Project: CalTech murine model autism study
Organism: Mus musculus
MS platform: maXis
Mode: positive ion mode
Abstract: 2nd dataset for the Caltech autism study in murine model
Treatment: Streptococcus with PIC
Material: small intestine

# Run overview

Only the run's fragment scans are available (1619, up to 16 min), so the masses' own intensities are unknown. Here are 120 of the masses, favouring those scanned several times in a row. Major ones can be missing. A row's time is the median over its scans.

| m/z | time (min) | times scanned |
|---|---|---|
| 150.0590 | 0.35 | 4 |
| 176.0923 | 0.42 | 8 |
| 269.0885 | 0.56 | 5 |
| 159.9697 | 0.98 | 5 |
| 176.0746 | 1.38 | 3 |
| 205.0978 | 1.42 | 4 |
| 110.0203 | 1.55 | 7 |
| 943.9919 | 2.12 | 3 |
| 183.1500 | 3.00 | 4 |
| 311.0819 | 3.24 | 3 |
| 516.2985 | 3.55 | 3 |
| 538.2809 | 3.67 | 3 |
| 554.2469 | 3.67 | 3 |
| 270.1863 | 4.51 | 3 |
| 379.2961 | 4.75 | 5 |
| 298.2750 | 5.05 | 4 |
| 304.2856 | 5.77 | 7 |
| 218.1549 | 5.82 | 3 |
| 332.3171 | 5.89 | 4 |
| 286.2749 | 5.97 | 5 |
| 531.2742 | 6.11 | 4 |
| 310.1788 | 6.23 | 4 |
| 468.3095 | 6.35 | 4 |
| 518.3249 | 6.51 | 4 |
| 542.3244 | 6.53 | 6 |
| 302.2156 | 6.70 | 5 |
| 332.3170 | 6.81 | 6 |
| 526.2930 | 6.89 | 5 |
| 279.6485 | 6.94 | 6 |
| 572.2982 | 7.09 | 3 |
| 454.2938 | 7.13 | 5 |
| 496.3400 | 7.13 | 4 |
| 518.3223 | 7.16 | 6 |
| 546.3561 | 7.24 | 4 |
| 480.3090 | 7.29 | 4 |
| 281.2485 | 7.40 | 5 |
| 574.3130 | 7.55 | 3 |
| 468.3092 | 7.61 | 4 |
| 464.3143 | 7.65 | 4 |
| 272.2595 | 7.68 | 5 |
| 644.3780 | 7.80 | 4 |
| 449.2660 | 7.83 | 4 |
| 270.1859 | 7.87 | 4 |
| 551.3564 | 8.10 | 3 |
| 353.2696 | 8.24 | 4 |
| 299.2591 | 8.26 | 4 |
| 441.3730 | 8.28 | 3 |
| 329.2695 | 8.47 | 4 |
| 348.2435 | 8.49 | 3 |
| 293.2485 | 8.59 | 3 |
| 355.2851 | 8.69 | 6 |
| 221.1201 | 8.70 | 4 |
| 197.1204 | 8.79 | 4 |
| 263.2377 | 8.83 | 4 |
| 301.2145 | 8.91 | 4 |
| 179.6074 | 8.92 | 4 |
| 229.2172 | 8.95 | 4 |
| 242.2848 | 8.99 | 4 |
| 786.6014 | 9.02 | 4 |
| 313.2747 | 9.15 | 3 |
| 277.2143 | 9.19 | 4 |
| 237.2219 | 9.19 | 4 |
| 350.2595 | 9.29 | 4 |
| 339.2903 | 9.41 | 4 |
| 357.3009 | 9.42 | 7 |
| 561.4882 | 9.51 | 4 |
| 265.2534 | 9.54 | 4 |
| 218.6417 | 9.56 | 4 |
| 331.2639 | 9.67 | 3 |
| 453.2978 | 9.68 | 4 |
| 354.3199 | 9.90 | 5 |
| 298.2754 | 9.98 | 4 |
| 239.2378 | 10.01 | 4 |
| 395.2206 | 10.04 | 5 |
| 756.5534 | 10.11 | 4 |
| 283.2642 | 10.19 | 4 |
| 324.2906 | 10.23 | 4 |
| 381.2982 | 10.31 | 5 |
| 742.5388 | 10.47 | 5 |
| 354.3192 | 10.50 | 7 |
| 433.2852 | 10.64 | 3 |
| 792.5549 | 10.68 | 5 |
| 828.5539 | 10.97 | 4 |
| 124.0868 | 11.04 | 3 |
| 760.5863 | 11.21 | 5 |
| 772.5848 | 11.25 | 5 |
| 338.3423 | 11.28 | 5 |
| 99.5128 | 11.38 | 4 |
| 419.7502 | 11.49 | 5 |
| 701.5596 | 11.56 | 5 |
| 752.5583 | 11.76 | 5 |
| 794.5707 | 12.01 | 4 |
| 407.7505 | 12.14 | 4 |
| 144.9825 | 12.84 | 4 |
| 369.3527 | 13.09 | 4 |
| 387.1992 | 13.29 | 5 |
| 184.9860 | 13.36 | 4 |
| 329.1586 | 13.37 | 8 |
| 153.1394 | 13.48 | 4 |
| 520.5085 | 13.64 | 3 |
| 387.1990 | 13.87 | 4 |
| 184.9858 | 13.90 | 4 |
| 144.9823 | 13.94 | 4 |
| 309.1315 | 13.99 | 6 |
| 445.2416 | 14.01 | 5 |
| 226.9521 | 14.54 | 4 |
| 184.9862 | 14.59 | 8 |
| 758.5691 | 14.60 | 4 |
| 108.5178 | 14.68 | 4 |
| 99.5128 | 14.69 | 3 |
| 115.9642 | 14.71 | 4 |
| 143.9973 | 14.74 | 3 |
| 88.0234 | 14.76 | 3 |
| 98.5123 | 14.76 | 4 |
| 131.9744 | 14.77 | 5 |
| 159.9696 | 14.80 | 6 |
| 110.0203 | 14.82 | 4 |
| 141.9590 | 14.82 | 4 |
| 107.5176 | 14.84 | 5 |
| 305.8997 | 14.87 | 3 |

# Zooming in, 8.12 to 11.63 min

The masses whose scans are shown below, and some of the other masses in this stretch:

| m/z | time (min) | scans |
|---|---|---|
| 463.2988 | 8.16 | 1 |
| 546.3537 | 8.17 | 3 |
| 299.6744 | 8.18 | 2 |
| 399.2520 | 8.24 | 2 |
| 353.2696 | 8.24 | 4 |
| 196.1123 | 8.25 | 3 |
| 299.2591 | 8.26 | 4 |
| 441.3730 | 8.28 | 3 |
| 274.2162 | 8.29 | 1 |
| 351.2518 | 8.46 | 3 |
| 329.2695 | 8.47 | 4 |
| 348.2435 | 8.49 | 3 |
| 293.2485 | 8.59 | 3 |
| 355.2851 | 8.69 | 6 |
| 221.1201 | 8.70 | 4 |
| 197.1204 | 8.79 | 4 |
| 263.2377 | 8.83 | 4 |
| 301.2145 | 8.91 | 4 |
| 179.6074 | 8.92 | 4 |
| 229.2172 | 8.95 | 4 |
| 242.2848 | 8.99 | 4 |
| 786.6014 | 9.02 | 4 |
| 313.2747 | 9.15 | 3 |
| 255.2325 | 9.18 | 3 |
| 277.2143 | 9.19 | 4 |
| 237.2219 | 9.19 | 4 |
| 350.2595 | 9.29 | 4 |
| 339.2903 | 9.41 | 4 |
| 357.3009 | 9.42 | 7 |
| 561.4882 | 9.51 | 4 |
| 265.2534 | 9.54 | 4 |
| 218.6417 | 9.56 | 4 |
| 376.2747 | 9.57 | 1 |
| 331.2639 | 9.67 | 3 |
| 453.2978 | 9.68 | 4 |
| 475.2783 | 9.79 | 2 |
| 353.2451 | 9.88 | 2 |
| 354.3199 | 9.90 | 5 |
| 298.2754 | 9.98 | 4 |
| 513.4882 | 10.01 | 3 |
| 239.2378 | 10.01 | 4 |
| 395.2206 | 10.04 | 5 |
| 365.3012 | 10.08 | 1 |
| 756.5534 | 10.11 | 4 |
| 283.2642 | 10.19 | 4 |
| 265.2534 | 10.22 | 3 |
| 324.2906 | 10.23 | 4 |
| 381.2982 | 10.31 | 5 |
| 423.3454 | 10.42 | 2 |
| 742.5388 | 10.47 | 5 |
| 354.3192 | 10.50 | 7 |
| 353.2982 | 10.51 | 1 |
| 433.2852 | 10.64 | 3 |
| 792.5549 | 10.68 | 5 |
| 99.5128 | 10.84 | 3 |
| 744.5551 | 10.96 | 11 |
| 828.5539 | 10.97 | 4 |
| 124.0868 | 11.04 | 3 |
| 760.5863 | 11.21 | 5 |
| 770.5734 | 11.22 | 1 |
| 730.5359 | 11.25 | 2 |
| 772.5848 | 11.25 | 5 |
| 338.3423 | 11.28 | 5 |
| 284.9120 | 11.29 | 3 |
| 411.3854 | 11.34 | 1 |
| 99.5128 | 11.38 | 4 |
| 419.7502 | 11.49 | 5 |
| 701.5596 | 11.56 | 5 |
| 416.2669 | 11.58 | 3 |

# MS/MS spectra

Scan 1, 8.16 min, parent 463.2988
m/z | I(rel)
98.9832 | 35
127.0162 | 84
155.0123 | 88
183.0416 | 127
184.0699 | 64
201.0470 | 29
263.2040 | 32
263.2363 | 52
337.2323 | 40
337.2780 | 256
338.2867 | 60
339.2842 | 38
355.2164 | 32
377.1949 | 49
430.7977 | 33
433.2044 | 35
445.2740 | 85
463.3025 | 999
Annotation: Unknown.

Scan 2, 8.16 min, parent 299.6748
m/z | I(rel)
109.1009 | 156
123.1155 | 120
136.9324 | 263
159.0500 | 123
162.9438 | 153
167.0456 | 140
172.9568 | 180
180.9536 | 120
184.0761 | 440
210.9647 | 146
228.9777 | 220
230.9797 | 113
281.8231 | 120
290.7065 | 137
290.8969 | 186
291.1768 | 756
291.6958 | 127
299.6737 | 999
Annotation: Unknown.

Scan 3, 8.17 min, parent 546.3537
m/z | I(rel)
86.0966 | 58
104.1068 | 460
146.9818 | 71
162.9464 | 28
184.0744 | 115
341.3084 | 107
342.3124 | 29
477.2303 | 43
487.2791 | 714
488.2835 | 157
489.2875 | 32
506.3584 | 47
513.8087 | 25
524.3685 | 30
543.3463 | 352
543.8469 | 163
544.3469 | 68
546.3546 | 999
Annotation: Probably LPC 18:0, C26H54NO7P, as [M+Na]+. (p = 0.86).
Peak formulas, by exact mass:
86.0966: C5H12N+
104.1068: C5H14NO+
146.9818: C2H5NaO4P+
341.3084: C24H39N+•
487.2791: C23H45NaO7P+ (loss of C3H9N)
546.3546: precursor

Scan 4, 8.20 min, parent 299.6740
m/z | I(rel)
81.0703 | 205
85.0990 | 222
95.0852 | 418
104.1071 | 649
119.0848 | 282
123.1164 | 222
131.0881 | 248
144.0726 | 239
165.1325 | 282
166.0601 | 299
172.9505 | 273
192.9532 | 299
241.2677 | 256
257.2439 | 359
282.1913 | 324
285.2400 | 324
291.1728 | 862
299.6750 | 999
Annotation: By mass alone: 95.0852 C7H11+, 81.0703 C6H9+.

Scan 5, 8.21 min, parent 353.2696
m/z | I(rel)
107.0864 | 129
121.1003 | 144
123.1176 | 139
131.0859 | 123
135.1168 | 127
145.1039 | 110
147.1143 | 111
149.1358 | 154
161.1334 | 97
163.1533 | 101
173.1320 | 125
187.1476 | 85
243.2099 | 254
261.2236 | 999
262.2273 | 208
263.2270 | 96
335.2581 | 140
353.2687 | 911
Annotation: Ion formula C21H37O4+; adduct and structure open. A better scan would help confirm this.

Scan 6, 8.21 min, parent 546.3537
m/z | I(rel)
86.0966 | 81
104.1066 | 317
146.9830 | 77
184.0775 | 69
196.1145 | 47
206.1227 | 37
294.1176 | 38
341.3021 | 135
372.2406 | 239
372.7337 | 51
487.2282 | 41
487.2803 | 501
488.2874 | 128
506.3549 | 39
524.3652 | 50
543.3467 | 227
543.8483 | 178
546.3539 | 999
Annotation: A weak lead: LPC 18:0, C26H54NO7P, [M+Na]+. (p = 0.68).
Peak formulas, by exact mass:
86.0966: C5H12N+
104.1066: C5H14NO+
146.9830: C2H5NaO4P+
487.2803: C23H45NaO7P+ (loss of C3H9N)
546.3539: precursor

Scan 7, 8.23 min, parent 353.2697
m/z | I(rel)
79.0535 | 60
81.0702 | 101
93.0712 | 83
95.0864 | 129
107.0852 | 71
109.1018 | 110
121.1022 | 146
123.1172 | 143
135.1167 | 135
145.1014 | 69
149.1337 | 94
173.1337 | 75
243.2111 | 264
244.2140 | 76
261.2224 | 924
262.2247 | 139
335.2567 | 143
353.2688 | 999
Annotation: A weak lead: MG 18:3, C21H36O4, [M+H]+. (p = 0.52).
Peak formulas, by exact mass:
79.0535: C6H7+
81.0702: C6H9+
95.0864: C7H11+
107.0852: C8H11+
109.1018: C8H13+
121.1022: C9H13+
123.1172: C9H15+
135.1167: C10H15+
145.1014: C11H13+
149.1337: C11H17+
173.1337: C13H17+
243.2111: C18H27+
261.2224: C18H29O+ (loss of C3H8O3)
353.2688: precursor

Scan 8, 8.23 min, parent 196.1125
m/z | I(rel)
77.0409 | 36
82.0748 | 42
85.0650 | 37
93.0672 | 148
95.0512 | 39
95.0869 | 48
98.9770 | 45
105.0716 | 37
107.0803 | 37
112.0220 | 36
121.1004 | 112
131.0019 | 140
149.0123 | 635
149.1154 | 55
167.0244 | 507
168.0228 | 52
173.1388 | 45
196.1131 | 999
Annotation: Best ion formula, uncertain: C14H14N+. Possibly formed in the source. Much of the strong signal is not assigned to this ion.

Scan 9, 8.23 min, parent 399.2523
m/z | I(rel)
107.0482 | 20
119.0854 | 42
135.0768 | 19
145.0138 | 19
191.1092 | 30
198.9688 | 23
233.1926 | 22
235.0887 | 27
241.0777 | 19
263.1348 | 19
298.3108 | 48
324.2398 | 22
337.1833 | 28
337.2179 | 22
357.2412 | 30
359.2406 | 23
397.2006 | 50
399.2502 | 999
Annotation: Losses from the precursor: C2H2O to 357.2412. By mass alone: 145.0138 C5H5O5+, 119.0854 C9H11+.

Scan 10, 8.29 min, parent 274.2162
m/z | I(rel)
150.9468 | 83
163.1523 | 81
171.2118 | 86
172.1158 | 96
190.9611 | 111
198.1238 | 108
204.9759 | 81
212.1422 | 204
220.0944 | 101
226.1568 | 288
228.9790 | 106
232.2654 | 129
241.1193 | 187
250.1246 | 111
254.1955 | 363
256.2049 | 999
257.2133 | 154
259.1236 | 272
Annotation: Losses from the precursor: H2O to 256.2049. By mass alone: 171.2118 C12H27+.

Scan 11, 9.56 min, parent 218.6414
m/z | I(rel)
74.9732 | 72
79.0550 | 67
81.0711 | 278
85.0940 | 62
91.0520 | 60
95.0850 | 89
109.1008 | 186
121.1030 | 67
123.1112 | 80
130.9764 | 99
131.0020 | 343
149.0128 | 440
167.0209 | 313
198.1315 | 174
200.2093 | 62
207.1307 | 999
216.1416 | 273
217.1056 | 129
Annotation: No annotation.

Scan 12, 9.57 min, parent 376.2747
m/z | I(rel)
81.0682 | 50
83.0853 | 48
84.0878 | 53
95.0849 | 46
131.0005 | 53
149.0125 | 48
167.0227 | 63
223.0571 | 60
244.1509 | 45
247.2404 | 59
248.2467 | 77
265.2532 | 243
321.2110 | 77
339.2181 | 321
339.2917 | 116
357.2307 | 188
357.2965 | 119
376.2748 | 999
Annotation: By mass alone: 95.0849 C7H11+, 83.0853 C6H11+.

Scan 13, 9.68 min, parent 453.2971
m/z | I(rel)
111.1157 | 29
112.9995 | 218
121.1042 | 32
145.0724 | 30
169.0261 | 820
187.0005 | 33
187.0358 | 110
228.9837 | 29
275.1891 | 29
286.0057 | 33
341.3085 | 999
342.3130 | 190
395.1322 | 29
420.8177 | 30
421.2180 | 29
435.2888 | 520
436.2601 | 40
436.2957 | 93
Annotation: Best ion formula, uncertain: C22H46O7P+. A better scan would help confirm this. (p = 0.75).
Peak formulas, by exact mass:
112.9995: CH6O4P+
169.0261: C4H10O5P+
435.2888: C22H44O6P+ (loss of H2O)

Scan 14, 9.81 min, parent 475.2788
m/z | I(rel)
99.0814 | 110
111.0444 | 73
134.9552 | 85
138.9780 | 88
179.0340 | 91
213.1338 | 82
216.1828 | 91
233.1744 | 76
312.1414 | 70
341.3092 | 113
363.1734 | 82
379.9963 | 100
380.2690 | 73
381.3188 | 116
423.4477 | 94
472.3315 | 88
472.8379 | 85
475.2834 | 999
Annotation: Best ion formula, uncertain: C22H45NaO7P+. A better scan would help confirm this.

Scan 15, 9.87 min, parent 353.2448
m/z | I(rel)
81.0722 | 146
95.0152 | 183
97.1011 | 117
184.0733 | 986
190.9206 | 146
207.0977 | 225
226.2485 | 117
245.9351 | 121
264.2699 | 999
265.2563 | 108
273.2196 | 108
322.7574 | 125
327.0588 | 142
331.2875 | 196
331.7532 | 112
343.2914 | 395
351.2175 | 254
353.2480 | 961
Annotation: By mass alone: 97.1011 C7H13+.

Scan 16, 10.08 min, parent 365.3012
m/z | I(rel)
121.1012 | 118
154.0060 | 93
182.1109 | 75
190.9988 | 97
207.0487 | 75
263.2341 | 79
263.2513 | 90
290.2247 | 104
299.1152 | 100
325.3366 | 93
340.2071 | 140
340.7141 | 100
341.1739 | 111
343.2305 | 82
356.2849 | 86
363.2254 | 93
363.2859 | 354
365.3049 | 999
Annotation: Best ion formula, uncertain: C21H42NaO3+. This ion alone may not settle the call.

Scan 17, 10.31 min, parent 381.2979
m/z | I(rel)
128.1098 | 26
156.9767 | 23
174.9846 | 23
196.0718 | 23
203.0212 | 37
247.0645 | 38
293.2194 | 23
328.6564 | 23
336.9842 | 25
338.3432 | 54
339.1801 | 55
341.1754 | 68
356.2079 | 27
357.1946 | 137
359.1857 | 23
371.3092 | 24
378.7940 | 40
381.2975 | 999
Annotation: Ion formula C21H42NaO4+; adduct and structure open. This ion alone may not settle the call.

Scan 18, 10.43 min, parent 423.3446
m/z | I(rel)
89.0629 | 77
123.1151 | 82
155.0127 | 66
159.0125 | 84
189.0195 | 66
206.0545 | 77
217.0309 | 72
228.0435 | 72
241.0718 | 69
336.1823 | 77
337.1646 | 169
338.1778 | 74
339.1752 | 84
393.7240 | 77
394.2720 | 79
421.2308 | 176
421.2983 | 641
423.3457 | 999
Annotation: Best ion formula, uncertain: C24H48NaO4+. This ion alone may not settle the call.

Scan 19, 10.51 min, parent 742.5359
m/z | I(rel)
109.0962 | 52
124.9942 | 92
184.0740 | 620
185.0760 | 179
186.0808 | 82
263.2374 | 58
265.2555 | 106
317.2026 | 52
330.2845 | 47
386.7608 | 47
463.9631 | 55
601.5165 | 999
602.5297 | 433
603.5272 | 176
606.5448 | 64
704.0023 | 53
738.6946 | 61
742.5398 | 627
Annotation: Best ion formula, uncertain: C41H77NO8P+.

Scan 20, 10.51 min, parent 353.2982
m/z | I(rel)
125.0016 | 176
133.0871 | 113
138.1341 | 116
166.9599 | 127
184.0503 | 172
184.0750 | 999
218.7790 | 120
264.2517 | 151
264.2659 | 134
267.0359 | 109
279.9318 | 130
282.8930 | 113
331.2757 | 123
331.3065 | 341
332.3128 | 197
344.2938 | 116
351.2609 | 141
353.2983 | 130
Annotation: By mass alone: 133.0871 C6H13O3+.

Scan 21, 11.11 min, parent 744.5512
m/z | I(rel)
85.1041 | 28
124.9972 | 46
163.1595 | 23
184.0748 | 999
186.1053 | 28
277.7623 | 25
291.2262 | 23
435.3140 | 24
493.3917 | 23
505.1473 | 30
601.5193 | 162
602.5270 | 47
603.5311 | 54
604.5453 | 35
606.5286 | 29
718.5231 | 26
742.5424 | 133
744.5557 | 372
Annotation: Best ion formula, uncertain: C41H79NO8P+. A better scan would help confirm this.

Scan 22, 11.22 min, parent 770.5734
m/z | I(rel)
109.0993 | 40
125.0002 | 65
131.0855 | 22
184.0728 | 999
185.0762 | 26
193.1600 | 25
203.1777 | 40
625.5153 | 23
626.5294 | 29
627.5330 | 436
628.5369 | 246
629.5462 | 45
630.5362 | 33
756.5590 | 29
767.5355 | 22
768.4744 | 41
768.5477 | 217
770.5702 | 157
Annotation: Best ion formula, uncertain: C43H81NO8P+. (p = 0.88).
Peak formulas, by exact mass:
125.0002: C2H6O4P+
184.0728: C5H15NO4P+
627.5330: C41H71O4+
770.5702: precursor

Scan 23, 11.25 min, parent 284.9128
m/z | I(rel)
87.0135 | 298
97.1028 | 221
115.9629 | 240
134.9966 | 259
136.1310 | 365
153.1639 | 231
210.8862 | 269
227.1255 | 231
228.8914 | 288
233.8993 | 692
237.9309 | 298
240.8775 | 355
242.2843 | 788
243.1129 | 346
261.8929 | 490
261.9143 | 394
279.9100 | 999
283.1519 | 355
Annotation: No annotation.

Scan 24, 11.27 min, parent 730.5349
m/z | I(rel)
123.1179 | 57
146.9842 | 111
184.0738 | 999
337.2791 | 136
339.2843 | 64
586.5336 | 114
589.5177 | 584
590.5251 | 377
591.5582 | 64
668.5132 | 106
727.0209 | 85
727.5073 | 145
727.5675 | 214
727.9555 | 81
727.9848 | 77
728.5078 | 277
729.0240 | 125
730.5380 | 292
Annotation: Best ion formula, uncertain: C40H77NO8P+. A better scan would help confirm this. (p = 0.72).
Peak formulas, by exact mass:
123.1179: C9H15+
146.9842: C4H4O4P+
184.0738: C5H15NO4P+
586.5336: C35H73NO3P+
589.5177: C38H69O4+
590.5251: C38H70O4+•
730.5380: precursor

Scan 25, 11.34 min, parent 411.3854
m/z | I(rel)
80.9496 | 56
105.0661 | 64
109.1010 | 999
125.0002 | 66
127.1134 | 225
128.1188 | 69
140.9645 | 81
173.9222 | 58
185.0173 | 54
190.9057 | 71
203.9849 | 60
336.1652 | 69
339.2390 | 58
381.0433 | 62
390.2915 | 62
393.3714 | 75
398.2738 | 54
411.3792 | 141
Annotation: Ion formula C26H51O3+; adduct and structure open. A better scan would help confirm this. (p = 0.95).
Peak formulas, by exact mass:
109.1010: C8H13+

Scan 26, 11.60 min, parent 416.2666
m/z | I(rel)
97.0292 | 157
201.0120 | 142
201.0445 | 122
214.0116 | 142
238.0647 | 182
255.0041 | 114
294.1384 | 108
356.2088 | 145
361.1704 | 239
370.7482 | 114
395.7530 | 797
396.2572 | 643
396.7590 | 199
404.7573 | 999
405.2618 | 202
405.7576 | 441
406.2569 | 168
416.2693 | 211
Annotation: By mass alone: 97.0292 C5H5O2+.

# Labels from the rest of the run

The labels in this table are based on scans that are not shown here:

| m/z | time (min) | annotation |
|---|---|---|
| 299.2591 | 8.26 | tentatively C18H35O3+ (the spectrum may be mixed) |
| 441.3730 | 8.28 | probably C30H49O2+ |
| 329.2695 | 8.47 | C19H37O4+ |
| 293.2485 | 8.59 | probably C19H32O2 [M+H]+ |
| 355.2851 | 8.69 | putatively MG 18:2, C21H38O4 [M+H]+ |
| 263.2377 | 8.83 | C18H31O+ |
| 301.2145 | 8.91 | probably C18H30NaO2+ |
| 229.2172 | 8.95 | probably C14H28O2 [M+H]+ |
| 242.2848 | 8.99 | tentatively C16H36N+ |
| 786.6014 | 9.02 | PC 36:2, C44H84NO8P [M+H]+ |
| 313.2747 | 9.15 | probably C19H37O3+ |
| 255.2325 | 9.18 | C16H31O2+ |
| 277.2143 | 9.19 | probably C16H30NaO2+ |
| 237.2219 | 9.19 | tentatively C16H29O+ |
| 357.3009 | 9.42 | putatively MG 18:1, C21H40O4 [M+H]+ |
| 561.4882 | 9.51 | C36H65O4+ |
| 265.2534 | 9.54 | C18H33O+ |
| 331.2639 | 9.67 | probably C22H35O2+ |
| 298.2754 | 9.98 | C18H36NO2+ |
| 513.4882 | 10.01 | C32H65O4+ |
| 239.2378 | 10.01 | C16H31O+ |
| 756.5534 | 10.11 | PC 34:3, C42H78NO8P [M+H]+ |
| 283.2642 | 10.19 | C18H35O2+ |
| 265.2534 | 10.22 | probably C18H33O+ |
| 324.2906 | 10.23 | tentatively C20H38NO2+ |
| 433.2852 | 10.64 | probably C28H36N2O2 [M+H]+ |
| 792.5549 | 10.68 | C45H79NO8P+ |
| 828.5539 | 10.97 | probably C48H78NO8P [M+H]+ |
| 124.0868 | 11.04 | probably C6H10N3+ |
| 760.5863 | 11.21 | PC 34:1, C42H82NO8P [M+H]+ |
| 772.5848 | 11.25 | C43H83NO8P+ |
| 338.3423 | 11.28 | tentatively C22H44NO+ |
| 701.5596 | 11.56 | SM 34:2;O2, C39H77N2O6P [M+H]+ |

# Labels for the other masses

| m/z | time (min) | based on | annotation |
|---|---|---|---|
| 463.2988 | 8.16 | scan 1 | unlabelled |
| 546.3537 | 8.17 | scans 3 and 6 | likely LPC 18:0, C26H54NO7P [M+Na]+ |
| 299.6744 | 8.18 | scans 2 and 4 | unlabelled |
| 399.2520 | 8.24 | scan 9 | unlabelled |
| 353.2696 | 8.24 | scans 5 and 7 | tentatively MG 18:3, C21H36O4 [M+H]+ |
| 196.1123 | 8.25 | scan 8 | tentatively C14H14N+ (the spectrum may be mixed) |
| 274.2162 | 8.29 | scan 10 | unlabelled |
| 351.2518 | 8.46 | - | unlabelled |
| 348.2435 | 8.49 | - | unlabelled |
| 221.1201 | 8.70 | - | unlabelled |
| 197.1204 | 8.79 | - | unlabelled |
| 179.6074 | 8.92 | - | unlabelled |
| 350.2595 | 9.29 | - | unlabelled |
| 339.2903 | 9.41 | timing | probably [M+H-H2O]+ of the molecule that gives 357.3009 (putatively MG 18:1) |
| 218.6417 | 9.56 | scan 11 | unlabelled |
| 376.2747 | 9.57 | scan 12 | unlabelled |
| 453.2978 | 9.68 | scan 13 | tentatively C22H46O7P+ |
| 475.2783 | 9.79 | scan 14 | tentatively C22H45NaO7P+ |
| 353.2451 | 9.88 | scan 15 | unlabelled |
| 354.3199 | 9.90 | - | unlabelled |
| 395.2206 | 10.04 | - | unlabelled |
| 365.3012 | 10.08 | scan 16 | tentatively C21H42NaO3+ |
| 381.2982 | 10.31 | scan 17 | probably C21H42NaO4+ |
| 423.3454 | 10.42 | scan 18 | tentatively C24H48NaO4+ |
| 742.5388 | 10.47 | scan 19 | tentatively C41H77NO8P+ |
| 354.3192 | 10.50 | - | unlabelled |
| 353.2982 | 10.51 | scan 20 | unlabelled |
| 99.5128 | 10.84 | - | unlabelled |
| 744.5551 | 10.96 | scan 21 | tentatively C41H79NO8P+ |
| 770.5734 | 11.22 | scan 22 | tentatively C43H81NO8P+ |
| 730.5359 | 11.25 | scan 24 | tentatively C40H77NO8P+ |
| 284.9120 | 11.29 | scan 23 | unlabelled |
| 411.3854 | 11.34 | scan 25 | probably C26H51O3+ |
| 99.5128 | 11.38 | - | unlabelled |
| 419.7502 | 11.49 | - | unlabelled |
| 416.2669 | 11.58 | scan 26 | unlabelled |

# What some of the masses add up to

- At 9.42 min, 2 masses probably come from one molecule, putatively MG 18:1 (C21H40O4): 357.3009 [M+H]+ and 339.2903 [M+H-H2O]+.